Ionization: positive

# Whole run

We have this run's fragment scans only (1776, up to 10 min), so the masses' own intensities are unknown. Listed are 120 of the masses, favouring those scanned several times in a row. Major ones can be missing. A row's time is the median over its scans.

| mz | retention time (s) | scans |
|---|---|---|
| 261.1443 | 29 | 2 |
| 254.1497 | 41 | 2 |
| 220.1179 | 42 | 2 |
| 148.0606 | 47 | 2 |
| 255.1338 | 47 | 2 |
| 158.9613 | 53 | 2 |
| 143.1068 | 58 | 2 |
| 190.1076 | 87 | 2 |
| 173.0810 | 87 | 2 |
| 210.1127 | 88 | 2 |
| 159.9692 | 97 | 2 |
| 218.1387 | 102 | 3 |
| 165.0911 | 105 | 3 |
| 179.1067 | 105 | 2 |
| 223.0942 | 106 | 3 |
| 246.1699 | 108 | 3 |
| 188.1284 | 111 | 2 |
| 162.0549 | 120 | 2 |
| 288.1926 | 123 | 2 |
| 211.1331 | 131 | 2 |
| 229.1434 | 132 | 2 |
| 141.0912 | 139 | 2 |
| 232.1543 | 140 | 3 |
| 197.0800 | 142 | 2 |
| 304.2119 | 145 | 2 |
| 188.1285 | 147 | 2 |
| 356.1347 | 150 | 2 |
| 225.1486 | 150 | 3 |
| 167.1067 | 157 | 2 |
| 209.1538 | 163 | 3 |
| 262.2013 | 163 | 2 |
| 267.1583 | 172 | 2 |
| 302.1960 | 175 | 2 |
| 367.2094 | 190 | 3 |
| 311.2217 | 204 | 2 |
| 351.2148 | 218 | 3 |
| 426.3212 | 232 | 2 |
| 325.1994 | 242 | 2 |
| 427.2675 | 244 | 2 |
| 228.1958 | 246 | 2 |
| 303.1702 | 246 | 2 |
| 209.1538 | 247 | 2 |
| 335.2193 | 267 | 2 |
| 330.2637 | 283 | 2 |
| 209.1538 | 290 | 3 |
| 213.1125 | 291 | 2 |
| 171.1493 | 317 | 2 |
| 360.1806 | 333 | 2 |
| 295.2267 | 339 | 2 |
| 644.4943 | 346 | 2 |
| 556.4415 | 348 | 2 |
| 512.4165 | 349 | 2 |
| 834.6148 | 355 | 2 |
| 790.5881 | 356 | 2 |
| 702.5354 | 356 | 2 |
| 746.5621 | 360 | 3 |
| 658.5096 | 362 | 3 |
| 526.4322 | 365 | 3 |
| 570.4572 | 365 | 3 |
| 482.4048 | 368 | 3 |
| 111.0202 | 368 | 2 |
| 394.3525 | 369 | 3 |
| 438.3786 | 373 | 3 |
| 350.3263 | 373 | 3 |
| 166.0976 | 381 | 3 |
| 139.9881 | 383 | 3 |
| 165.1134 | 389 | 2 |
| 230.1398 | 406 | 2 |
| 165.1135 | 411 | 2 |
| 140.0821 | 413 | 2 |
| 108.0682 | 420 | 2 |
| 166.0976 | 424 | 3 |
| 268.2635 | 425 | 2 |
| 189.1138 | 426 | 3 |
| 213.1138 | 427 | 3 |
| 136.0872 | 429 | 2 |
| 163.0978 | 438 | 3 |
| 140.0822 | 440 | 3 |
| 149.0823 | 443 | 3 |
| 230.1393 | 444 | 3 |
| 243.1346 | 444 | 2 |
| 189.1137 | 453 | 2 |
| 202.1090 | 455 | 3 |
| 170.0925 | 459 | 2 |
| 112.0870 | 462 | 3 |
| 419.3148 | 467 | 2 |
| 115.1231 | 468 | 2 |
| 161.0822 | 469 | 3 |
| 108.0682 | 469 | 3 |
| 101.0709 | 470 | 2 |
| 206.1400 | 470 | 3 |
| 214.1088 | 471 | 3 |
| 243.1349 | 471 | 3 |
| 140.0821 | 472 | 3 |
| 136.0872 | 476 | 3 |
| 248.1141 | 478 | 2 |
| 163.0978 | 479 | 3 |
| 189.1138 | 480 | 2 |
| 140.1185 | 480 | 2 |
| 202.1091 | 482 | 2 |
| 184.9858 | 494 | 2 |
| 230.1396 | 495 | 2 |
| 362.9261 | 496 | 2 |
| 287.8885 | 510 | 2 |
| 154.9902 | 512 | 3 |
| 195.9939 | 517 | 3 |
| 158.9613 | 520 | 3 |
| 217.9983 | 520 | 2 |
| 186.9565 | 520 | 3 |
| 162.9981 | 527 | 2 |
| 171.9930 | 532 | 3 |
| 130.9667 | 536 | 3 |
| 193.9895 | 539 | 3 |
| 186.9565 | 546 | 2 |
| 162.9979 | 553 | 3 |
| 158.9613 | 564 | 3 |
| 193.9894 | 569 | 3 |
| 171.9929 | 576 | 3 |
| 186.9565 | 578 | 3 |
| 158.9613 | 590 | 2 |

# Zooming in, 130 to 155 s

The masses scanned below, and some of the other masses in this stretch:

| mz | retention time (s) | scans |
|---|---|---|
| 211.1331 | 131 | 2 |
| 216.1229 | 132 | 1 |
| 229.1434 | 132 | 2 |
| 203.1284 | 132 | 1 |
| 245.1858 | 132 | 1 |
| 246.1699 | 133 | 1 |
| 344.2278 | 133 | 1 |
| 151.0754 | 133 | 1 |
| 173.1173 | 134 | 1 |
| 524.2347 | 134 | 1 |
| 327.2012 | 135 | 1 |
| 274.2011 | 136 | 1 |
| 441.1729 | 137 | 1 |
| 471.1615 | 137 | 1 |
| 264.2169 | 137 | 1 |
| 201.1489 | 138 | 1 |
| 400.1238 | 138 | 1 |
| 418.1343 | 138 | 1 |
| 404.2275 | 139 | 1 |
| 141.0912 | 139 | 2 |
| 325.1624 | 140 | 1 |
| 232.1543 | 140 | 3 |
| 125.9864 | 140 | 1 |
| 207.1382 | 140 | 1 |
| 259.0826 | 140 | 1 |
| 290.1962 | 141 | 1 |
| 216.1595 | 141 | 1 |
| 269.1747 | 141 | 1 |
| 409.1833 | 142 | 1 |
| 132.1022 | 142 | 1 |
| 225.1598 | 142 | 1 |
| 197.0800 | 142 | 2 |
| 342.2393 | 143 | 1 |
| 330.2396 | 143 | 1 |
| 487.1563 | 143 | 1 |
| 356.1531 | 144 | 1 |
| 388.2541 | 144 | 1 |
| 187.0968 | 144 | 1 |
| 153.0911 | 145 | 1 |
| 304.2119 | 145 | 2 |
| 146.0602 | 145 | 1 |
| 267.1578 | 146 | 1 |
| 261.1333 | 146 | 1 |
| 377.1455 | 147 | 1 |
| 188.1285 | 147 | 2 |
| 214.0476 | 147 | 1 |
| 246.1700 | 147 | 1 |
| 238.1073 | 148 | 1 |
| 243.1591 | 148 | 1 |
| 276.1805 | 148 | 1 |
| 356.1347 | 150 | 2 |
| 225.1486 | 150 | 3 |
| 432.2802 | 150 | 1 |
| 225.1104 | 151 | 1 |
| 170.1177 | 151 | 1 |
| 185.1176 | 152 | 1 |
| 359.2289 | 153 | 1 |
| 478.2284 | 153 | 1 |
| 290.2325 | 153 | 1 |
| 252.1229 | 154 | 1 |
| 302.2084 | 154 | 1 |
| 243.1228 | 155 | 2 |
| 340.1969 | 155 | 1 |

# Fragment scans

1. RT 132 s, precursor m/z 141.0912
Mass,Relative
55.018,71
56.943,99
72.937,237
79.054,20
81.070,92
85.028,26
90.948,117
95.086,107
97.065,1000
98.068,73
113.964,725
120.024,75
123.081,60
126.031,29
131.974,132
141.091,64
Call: The ion is C8H13O2+.

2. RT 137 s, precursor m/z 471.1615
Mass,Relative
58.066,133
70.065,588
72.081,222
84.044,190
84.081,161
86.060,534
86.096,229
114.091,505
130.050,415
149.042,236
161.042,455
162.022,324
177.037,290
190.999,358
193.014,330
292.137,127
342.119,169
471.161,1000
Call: Precursor loses C5H7NO3 to 342.119. Formula candidates: C21H31N2O6S2+ 0.60. Under C21H31N2O6S2+: peaks explained: 342.119 C16H24NO3S2+, 292.137 C16H22NO2S+, 190.999 C10H7S2+, 177.037 C10H9OS+, 162.022 C5H8NO3S+, 161.042 C10H9S+, 149.042 C9H9S+, 130.050 C5H8NO3+, 114.091 C6H12NO+, 86.096 C5H12N+, 86.060 C4H8NO+, 84.081 C5H10N+, 84.044 C4H6NO+, 72.081 C4H10N+, 70.065 C4H8N+, 58.066 C3H8N+. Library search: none.

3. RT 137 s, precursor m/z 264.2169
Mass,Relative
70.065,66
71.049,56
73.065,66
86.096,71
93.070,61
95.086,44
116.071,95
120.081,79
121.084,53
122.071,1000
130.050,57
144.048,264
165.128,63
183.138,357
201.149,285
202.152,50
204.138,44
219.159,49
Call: Best ion formula, uncertain: C13H30NO4+. A better scan would help confirm this.

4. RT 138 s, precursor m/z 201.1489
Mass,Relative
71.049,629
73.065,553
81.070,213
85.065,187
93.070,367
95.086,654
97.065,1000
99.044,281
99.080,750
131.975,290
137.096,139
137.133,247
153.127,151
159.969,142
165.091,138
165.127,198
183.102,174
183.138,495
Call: Ion C11H21O3+, likely [M+H]+ of C11H20O3; structure open. Estimated probability 0.86.
Annotated peaks: 71.049 C4H7O+; 73.065 C4H9O+; 81.070 C6H9+; 85.065 C5H9O+; 93.070 C7H9+; 95.086 C7H11+; 97.065 C6H9O+; 99.044 C5H7O2+; 99.080 C6H11O+; 137.096 C9H13O+; 137.133 C10H17+; 153.127 C10H17O+; 165.127 C11H17O+; 183.138 C11H19O2+

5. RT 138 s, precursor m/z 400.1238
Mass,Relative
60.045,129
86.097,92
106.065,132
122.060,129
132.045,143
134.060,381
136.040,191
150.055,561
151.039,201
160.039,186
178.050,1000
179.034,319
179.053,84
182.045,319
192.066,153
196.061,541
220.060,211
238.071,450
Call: The ion is C17H22NO10+. Estimated probability 1.00.
Annotated peaks: 60.045 C2H6NO+; 86.097 C5H12N+; 106.065 C7H8N+; 122.060 C7H8NO+; 132.045 C8H6NO+; 134.060 C8H8NO+; 136.040 C7H6NO2+; 150.055 C8H8NO2+; 151.039 C8H7O3+; 160.039 C9H6NO2+; 178.050 C9H8NO3+; 179.034 C9H7O4+; 182.045 C8H8NO4+; 192.066 C10H10NO3+; 196.061 C9H10NO4+; 220.060 C11H10NO4+; 238.071 C11H12NO5+

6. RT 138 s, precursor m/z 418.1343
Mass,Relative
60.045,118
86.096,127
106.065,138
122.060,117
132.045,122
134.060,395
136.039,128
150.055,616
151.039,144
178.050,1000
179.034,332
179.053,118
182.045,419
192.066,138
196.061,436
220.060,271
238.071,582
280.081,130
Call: The ion is C17H24NO11+. Estimated probability 1.00.
Annotated peaks: 60.045 C2H6NO+; 86.096 C5H12N+; 106.065 C7H8N+; 122.060 C7H8NO+; 132.045 C8H6NO+; 134.060 C8H8NO+; 136.039 C7H6NO2+; 150.055 C8H8NO2+; 151.039 C8H7O3+; 178.050 C9H8NO3+; 179.034 C9H7O4+; 182.045 C8H8NO4+; 192.066 C10H10NO3+; 196.061 C9H10NO4+; 220.060 C11H10NO4+; 238.071 C11H12NO5+; 280.081 C13H14NO6+

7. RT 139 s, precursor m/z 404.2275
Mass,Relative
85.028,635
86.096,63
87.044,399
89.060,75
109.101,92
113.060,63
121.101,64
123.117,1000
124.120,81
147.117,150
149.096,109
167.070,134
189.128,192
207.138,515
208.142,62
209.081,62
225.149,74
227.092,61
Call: Tentatively CC(=O)C=C(O)C1=C(C)CC(OC2OC(CO)C(O)C(O)C2O)CC1(C)C or a related isomer (C19H30O8, [M+NH4]+). Estimated probability 0.51.
Candidates for C19H30O8 [M+NH4]+, with the chance of each: CC(=O)C=C(O)C1=C(C)CC(OC2OC(CO)C(O)C(O)C2O)CC1(C)C (30%); CC(=O)C=CC12OC1(C)CC(OC1OC(CO)C(O)C(O)C1O)CC2(C)C (5%); Citroside A, CC(=O)C=C=C1C(C)(C)CC(O)CC1(C)OC1OC(CO)C(O)C(O)C1O (4%); other (61%)
Annotated peaks: 85.028 C4H5O2+; 87.044 C4H7O2+; 89.060 C4H9O2+; 109.101 C8H13+; 113.060 C6H9O2+; 121.101 C9H13+; 123.117 C9H15+; 147.117 C11H15+; 149.096 C10H13O+; 167.070 C9H11O3+; 189.128 C13H17O+; 207.138 C13H19O2+; 209.081 C11H13O4+; 225.149 C13H21O3+; 227.092 C11H15O5+

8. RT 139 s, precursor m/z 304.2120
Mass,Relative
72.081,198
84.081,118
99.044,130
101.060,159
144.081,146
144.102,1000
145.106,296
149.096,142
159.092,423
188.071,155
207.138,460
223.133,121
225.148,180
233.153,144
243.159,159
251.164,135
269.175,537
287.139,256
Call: The ion is C15H30NO5+. Estimated probability 0.93.
Annotated peaks: 99.044 C5H7O2+; 101.060 C5H9O2+; 149.096 C10H13O+; 207.138 C13H19O2+; 223.133 C13H19O3+; 225.148 C13H21O3+; 233.153 C15H21O2+; 243.159 C13H23O4+; 251.164 C15H23O3+; 269.175 C15H25O4+

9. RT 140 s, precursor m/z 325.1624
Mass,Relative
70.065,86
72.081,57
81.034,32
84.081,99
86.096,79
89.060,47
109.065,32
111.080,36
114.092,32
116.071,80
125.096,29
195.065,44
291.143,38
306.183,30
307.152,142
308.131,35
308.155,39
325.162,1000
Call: Precursor loses H2O to 307.152. Low-mass fragments fit 125.096 C8H13O+, 116.071 C5H10NO2+, 114.092 C6H12NO+, 111.080 C7H11O+, 109.065 C7H9O+, 89.060 C4H9O2+, 86.096 C5H12N+, 84.081 C5H10N+, 81.034 C5H5O+, 72.081 C4H10N+, 70.065 C4H8N+. Possible markers: 89.060 (polyethylene glycol unit), 86.096 (leucine or isoleucine immonium), 84.081 (lysine or pipecolate immonium). No formula scored well. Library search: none.

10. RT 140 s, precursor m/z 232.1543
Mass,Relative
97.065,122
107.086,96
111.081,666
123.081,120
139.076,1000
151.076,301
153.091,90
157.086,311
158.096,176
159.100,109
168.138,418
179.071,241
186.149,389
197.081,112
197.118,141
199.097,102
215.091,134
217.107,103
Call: The ion is C11H22NO4+. Estimated probability 0.99.
Annotated peaks: 97.065 C6H9O+; 107.086 C8H11+; 111.081 C7H11O+; 123.081 C8H11O+; 139.076 C8H11O2+; 151.076 C9H11O2+; 153.091 C9H13O2+; 157.086 C8H13O3+; 168.138 C10H18NO+; 186.149 C10H20NO2+; 197.118 C11H17O3+

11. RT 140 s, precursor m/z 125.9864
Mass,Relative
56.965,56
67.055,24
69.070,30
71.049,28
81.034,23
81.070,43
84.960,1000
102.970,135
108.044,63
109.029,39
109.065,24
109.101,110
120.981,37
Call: Reads as calcium adduct ion (CaC3H4NO2+). Estimated probability 0.65.

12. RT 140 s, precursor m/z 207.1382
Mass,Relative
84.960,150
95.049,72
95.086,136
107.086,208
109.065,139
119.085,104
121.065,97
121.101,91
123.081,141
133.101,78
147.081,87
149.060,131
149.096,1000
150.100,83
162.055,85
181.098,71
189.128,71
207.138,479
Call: The ion is C13H19O2+. Estimated probability 1.00.
Annotated peaks: 95.049 C6H7O+; 95.086 C7H11+; 107.086 C8H11+; 109.065 C7H9O+; 119.085 C9H11+; 121.065 C8H9O+; 121.101 C9H13+; 123.081 C8H11O+; 133.101 C10H13+; 147.081 C10H11O+; 149.060 C9H9O2+; 149.096 C10H13O+; 189.128 C13H17O+; 207.138 precursor

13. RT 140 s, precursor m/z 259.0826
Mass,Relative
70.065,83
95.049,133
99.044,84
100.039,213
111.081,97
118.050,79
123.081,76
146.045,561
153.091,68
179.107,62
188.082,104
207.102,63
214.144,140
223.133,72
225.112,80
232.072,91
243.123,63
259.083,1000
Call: Best ion formula, uncertain: C12H11N4O3+. The call may need more than this one scan.

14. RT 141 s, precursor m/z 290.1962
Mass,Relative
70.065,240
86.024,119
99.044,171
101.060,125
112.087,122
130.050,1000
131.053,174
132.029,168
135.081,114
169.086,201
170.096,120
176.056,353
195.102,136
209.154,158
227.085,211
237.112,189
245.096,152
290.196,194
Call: Best ion formula, uncertain: C14H28NO5+. Estimated probability 0.56.
Annotated peaks: 70.065 C4H8N+; 86.024 C3H4NO2+; 99.044 C5H7O2+; 101.060 C5H9O2+; 130.050 C5H8NO3+; 132.029 C4H6NO4+; 135.081 C9H11O+; 176.056 C6H10NO5+; 195.102 C11H15O3+; 209.154 C13H21O2+; 290.196 precursor

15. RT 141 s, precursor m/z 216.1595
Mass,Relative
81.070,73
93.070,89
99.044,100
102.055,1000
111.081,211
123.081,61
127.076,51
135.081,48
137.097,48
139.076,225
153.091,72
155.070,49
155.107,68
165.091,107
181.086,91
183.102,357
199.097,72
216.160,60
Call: Ion C11H22NO3+, likely [M+H]+ of C11H21NO3; structure open. Estimated probability 0.74.
Annotated peaks: 81.070 C6H9+; 93.070 C7H9+; 99.044 C5H7O2+; 102.055 C4H8NO2+; 111.081 C7H11O+; 123.081 C8H11O+; 127.076 C7H11O2+; 135.081 C9H11O+; 137.097 C9H13O+; 139.076 C8H11O2+; 153.091 C9H13O2+; 155.107 C9H15O2+; 216.160 precursor

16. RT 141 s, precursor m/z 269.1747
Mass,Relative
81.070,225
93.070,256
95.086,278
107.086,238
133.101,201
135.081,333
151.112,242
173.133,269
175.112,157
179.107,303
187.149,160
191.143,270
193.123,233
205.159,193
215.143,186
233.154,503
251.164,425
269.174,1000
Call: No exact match. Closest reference: Verrucarol, CC1=CC2OC3CC(O)C(C)(C2(CO)CC1)C31CO1 ([M+H]+ 267.1591), shifted by +2.0157 (+H2). So [M+H]+ of C15H24O4. Treat the relationship as a lead only.
Annotated peaks: 81.070 C6H9+; 93.070 C7H9+; 95.086 C7H11+; 107.086 C8H11+; 133.101 C10H13+; 135.081 C9H11O+; 173.133 C13H17+; 175.112 C12H15O+; 187.149 C14H19+; 191.143 C13H19O+; 205.159 C14H21O+; 215.143 C15H19O+; 233.154 C15H21O2+; 251.164 C15H23O3+; 269.174 precursor

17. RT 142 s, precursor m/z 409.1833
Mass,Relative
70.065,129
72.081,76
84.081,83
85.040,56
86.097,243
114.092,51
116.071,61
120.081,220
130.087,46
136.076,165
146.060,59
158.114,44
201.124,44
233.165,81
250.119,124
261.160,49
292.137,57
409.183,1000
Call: Comes out with scan 7, and together they fit one molecule, C19H30O8, as [M+NH4]+ there and [M+Na]+ here. Without that clue: Low-mass fragments fit 136.076 C8H10NO+, 130.087 C6H12NO2+, 120.081 C8H10N+, 116.071 C5H10NO2+, 114.092 C6H12NO+, 86.097 C5H12N+, 85.040 C3H5N2O+, 84.081 C5H10N+, 72.081 C4H10N+, 70.065 C4H8N+. Possible markers: 136.076 (tyrosine immonium), 120.081 (phenylalanine immonium), 86.097 (leucine or isoleucine immonium). No formula scored well. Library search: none.

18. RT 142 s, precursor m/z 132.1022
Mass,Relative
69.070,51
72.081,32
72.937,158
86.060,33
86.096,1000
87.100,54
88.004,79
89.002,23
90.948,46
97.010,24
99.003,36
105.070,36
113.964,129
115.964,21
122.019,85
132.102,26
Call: Ion C6H14NO2+, likely [M+H]+ of C6H13NO2; structure open. Estimated probability 0.98. Likely class: Carboxylic acids and derivatives.
Candidates for C6H13NO2 [M+H]+, with the chance of each: Leucine, CC(C)CC(N)C(=O)O (23%); Isoleucine, CCC(C)C(N)C(=O)O (12%); Norleucine, CCCCC(N)C(=O)O (5%); other (60%)
Annotated peaks: 69.070 C5H9+; 86.096 C5H12N+; 132.102 precursor

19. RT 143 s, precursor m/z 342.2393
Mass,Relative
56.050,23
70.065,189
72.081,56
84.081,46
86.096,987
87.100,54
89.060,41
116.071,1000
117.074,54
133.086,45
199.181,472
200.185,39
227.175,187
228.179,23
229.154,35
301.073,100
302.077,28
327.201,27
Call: Tentatively Ile-Ile-Pro, CCC(C)C(N)C(=O)NC(C(=O)N1CCCC1C(=O)O)C(C)CC or a related isomer (C17H31N3O4, [M+H]+). Estimated probability 0.52. Likely class: Carboxylic acids and derivatives.
Candidates for C17H31N3O4 [M+H]+, with the chance of each: Ile-Ile-Pro, CCC(C)C(N)C(=O)NC(C(=O)N1CCCC1C(=O)O)C(C)CC (25%); Ile-Leu-Pro, CCC(C)C(N)C(=O)NC(CC(C)C)C(=O)N1CCCC1C(=O)O (8%); Leu-Ile-Pro, CCC(C)C(NC(=O)C(N)CC(C)C)C(=O)N1CCCC1C(=O)O (5%); Leu-Leu-Pro, CC(C)CC(N)C(=O)NC(CC(C)C)C(=O)N1CCCC1C(=O)O (5%); other (57%)
Annotated peaks: 70.065 C4H8N+; 72.081 C4H10N+; 84.081 C5H10N+; 86.096 C5H12N+; 116.071 C5H10NO2+; 199.181 C11H23N2O+; 227.175 C12H23N2O2+

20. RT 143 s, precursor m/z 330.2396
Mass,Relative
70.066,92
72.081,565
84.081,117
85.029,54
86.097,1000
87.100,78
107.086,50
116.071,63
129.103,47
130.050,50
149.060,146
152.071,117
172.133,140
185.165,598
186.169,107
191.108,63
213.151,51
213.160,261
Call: Ion C16H32N3O4+, likely [M+H]+ of C16H31N3O4; structure open. Estimated probability 0.94.
Candidates for C16H31N3O4 [M+H]+, with the chance of each: Leu-Val-Val, CC(C)CC(N)C(=O)NC(C(=O)NC(C(=O)O)C(C)C)C(C)C (11%); Ile-Val-Val, CCC(C)C(N)C(=O)NC(C(=O)NC(C(=O)O)C(C)C)C(C)C (5%); Val-Ile-Val, CCC(C)C(NC(=O)C(N)C(C)C)C(=O)NC(C(=O)O)C(C)C (5%); Val-Leu-Val, CC(C)CC(NC(=O)C(N)C(C)C)C(=O)NC(C(=O)O)C(C)C (3%); other (76%)
Annotated peaks: 70.066 C4H8N+; 72.081 C4H10N+; 84.081 C5H10N+; 85.029 C4H5O2+; 86.097 C5H12N+; 107.086 C8H11+; 116.071 C5H10NO2+; 129.103 C6H13N2O+; 130.050 C5H8NO3+; 149.060 C9H9O2+; 152.071 C8H10NO2+; 172.133 C9H18NO2+; 185.165 C10H21N2O+; 213.160 C11H21N2O2+

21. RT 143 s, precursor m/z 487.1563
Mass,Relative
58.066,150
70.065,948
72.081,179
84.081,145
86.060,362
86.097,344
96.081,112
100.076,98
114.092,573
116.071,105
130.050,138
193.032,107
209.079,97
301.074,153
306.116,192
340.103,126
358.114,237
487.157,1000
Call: Precursor loses C5H7NO3 to 358.114. Low-mass fragments fit 130.050 C5H8NO3+, 116.071 C5H10NO2+, 114.092 C6H12NO+, 100.076 C5H10NO+, 96.081 C6H10N+, 86.097 C5H12N+, 86.060 C4H8NO+, 84.081 C5H10N+, 72.081 C4H10N+, 70.065 C4H8N+. Possible markers: 86.097 (leucine or isoleucine immonium), 84.081 (lysine or pipecolate immonium), 70.065 (proline immonium). Formula candidates: C21H31N2O7S2+ 0.10. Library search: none.

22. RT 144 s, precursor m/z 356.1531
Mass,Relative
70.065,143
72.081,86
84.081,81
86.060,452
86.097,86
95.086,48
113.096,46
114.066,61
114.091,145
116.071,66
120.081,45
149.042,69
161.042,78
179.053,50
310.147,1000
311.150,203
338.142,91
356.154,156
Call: Best ion formula, uncertain: C17H26NO5S+. Estimated probability 0.58.
Annotated peaks: 70.065 C4H8N+; 72.081 C4H10N+; 84.081 C5H10N+; 86.060 C4H8NO+; 86.097 C5H12N+; 95.086 C7H11+; 113.096 C7H13O+; 114.091 C6H12NO+; 116.071 C5H10NO2+; 120.081 C8H10N+; 149.042 C9H9S+; 161.042 C10H9S+; 179.053 C10H11OS+; 310.147 C16H24NO3S+; 338.142 C17H24NO4S+; 356.154 precursor

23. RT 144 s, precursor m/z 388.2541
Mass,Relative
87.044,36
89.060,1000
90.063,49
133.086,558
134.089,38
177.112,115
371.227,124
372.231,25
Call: Likely Octaethylene glycol, OCCOCCOCCOCCOCCOCCOCCOCCO (C16H34O9, [M+NH4]+). Estimated probability 0.90.
Candidates for C16H34O9 [M+NH4]+, with the chance of each: Octaethylene glycol, OCCOCCOCCOCCOCCOCCOCCOCCO (90%); other (10%)
Annotated peaks: 89.060 C4H9O2+ (*CCOCCO); 133.086 C6H13O3+ (*CCOCCOCCO); 177.112 C8H17O4+ (*CCOCCOCCOCCO); 371.227 C16H35O9+

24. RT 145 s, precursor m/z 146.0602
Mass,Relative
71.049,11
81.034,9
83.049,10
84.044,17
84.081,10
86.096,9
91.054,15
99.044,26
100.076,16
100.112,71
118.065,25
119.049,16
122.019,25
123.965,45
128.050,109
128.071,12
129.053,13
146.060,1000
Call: The ion is C9H8NO+.

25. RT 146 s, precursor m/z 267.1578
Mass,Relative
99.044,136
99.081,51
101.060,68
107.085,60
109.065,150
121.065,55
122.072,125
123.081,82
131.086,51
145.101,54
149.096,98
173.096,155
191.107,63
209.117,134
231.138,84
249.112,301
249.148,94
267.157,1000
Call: Precursor loses H2O to 249.148, 2 H2O to 231.138. Low-mass fragments fit 149.096 C10H13O+, 145.101 C11H13+, 131.086 C10H11+, 123.081 C8H11O+, 122.072 C6H8N3+, 121.065 C8H9O+, 109.065 C7H9O+, 107.085 C8H11+, 101.060 C5H9O2+, 99.081 C6H11O+, 99.044 C5H7O2+. No formula scored well. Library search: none.

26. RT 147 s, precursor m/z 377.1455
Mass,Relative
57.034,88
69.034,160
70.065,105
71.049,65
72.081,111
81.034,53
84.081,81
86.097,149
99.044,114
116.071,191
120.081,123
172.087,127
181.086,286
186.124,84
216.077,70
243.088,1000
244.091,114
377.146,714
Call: [M+H]+ of C17H20N4O6; best candidate, uncertain: Riboflavin, Cc1cc2nc3c(=O)[nH]c(=O)nc-3n(CC(O)C(O)C(O)CO)c2cc1C. Estimated probability 0.69. Likely class: Pteridines and derivatives.
Candidates for C17H20N4O6 [M+H]+, with the chance of each: Riboflavin, Cc1cc2nc3c(=O)[nH]c(=O)nc-3n(CC(O)C(O)C(O)CO)c2cc1C (69%); Cc1cc2nc3[nH]c(=O)n(CC(O)C(O)C(O)CO)c(=O)c3nc2cc1C (11%); Cc1cc2nc(-c3nnco3)c(=O)n(CC(O)C(O)C(O)CO)c2cc1C (7%); Cc1cccc2c1nc1c(=O)n(C)c(=O)nc-1n2CC(O)C(O)C(O)CO (4%); other (9%)
Annotated peaks: 57.034 C3H5O+; 69.034 C4H5O+; 70.065 C4H8N+; 71.049 C4H7O+; 72.081 C4H10N+; 81.034 C5H5O+; 84.081 C5H10N+; 86.097 C5H12N+; 99.044 C5H7O2+; 116.071 C5H10NO2+; 120.081 C8H10N+; 172.087 C10H10N3+; 181.086 C10H13O3+; 186.124 C8H16N3O2+; 216.077 C11H10N3O2+; 243.088 C12H11N4O2+; 377.146 precursor

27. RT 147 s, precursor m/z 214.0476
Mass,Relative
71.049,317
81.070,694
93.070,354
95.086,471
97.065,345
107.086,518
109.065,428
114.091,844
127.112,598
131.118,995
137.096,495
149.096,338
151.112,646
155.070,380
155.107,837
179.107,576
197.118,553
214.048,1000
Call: The ion is C10H9NNaO3+. This ion alone may not settle the call. Some main peaks are unassigned, so the spectrum may be mixed.

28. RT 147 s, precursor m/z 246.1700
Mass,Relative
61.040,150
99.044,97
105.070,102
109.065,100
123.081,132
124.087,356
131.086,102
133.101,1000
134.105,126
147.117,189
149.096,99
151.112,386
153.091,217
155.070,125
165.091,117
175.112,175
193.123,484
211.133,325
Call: Ion C12H24NO4+, likely [M+NH4]+ of C12H20O4; structure open. Estimated probability 0.95.
Candidates for C12H20O4 [M+NH4]+, with the chance of each: 11-hydroxy-9,10-dihydrojasmonic acid, CC(O)CCCC1C(=O)CCC1CC(=O)O (18%); 12-hydroxy-9,10-dihydrojasmonic acid, O=C(O)CC1CCC(=O)C1CCCCCO (3%); other (79%)
Annotated peaks: 99.044 C5H7O2+; 105.070 C8H9+; 109.065 C7H9O+; 123.081 C8H11O+; 131.086 C10H11+; 133.101 C10H13+; 147.117 C11H15+; 149.096 C10H13O+; 151.112 C10H15O+; 153.091 C9H13O2+; 165.091 C10H13O2+; 175.112 C12H15O+; 193.123 C12H17O2+; 211.133 C12H19O3+

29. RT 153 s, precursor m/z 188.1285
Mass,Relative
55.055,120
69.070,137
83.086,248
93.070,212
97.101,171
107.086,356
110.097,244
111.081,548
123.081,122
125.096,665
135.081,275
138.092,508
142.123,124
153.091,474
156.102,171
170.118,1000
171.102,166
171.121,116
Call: The ion is C9H18NO3+. Estimated probability 0.96.
Annotated peaks: 55.055 C4H7+; 69.070 C5H9+; 83.086 C6H11+; 93.070 C7H9+; 97.101 C7H13+; 107.086 C8H11+; 110.097 C7H12N+; 111.081 C7H11O+; 123.081 C8H11O+; 125.096 C8H13O+; 135.081 C9H11O+; 138.092 C8H12NO+; 142.123 C8H16NO+; 153.091 C9H13O2+; 156.102 C8H14NO2+; 170.118 C9H16NO2+; 171.102 C9H15O3+

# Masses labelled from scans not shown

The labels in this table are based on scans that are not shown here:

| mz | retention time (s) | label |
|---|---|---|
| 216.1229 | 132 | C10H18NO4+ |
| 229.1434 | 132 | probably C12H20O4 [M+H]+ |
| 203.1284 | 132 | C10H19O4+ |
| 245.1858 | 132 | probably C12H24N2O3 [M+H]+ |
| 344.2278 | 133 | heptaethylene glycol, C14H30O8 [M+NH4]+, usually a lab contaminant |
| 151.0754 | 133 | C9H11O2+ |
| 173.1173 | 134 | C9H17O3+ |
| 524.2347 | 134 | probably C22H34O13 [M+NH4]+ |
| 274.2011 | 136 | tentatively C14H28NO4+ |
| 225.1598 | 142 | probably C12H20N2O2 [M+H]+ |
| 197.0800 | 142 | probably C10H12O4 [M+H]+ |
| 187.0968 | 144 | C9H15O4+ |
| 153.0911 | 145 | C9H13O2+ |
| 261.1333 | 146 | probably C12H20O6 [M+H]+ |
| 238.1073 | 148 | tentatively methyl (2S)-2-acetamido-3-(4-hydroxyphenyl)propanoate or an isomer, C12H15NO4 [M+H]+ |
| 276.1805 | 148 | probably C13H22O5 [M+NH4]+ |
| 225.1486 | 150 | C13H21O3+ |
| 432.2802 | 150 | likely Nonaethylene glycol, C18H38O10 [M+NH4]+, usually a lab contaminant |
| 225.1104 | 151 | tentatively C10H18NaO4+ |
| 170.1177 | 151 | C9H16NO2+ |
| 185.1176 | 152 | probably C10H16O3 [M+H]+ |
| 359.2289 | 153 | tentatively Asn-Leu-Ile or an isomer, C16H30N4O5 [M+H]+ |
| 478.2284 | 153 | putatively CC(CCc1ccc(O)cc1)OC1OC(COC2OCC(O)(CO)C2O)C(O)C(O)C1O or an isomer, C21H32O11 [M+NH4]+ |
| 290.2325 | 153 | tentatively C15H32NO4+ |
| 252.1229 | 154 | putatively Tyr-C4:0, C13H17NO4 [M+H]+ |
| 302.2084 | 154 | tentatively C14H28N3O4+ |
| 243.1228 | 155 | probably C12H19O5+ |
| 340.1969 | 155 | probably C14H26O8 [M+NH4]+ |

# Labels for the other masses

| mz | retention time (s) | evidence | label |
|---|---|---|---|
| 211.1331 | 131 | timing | probably [M+H-H2O]+ of the molecule that gives 229.1434 (C12H20O4) |
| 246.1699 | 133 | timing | probably [M+NH4]+ of the molecule that gives 229.1434 (C12H20O4) |
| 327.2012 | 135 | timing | probably [M+H]+ of the molecule that gives 344.2278 (heptaethylene glycol), usually a lab contaminant |
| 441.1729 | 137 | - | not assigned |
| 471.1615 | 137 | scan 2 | not assigned |
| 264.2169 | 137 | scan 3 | tentatively C13H30NO4+ |
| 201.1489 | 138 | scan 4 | probably C11H20O3 [M+H]+ |
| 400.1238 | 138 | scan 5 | C17H22NO10+ |
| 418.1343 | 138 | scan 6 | C17H24NO11+ |
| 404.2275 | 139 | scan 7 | tentatively CC(=O)C=C(O)C1=C(C)CC(OC2OC(CO)C(O)C(O)C2O)CC1(C)C or an isomer, C19H30O8 [M+NH4]+ |
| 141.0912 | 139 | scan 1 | probably C8H13O2+ |
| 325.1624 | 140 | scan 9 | not assigned |
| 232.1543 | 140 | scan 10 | C11H22NO4+ |
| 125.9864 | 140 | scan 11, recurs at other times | probably a calcium adduct ion (perhaps background, or a peak's tail) |
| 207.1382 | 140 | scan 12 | C13H19O2+ |
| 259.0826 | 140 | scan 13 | tentatively C12H11N4O3+ |
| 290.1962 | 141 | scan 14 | tentatively C14H28NO5+ |
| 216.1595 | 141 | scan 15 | probably C11H21NO3 [M+H]+ |
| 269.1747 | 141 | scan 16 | probably C15H24O4 [M+H]+ |
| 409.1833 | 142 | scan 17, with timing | probably [M+K]+ of the molecule that gives 388.2541 (likely Octaethylene glycol), usually a lab contaminant |
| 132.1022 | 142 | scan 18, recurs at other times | probably C6H13NO2 [M+H]+ (perhaps background, or a peak's tail) |
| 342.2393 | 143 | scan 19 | tentatively Ile-Ile-Pro or an isomer, C17H31N3O4 [M+H]+ |
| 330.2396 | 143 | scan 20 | probably C16H31N3O4 [M+H]+ |
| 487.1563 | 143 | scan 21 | not assigned |
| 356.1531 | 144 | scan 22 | tentatively C17H26NO5S+ |
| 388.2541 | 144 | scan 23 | likely Octaethylene glycol, C16H34O9 [M+NH4]+, usually a lab contaminant |
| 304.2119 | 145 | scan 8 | C15H30NO5+ |
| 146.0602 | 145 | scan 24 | probably C9H8NO+ |
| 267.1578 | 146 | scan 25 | not assigned |
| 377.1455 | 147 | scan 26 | tentatively Riboflavin, C17H20N4O6 [M+H]+ |
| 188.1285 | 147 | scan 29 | C9H18NO3+ |
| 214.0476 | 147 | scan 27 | probably C10H9NNaO3+ (the spectrum may be mixed) |
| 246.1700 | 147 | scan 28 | probably C12H20O4 [M+NH4]+ |
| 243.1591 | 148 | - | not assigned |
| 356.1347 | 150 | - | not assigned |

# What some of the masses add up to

- At 132 s, 3 masses probably come from one molecule, C12H20O4: 229.1434 [M+H]+, 246.1699 [M+NH4]+ and 211.1331 [M+H-H2O]+.
- At 133 s, 2 masses probably come from one molecule, heptaethylene glycol (C14H30O8), usually a lab contaminant: 344.2278 [M+NH4]+ and 327.2012 [M+H]+.
- At 144 s, 2 masses probably come from one molecule, likely Octaethylene glycol (C16H34O9), usually a lab contaminant: 388.2541 [M+NH4]+ and 409.1833 [M+K]+.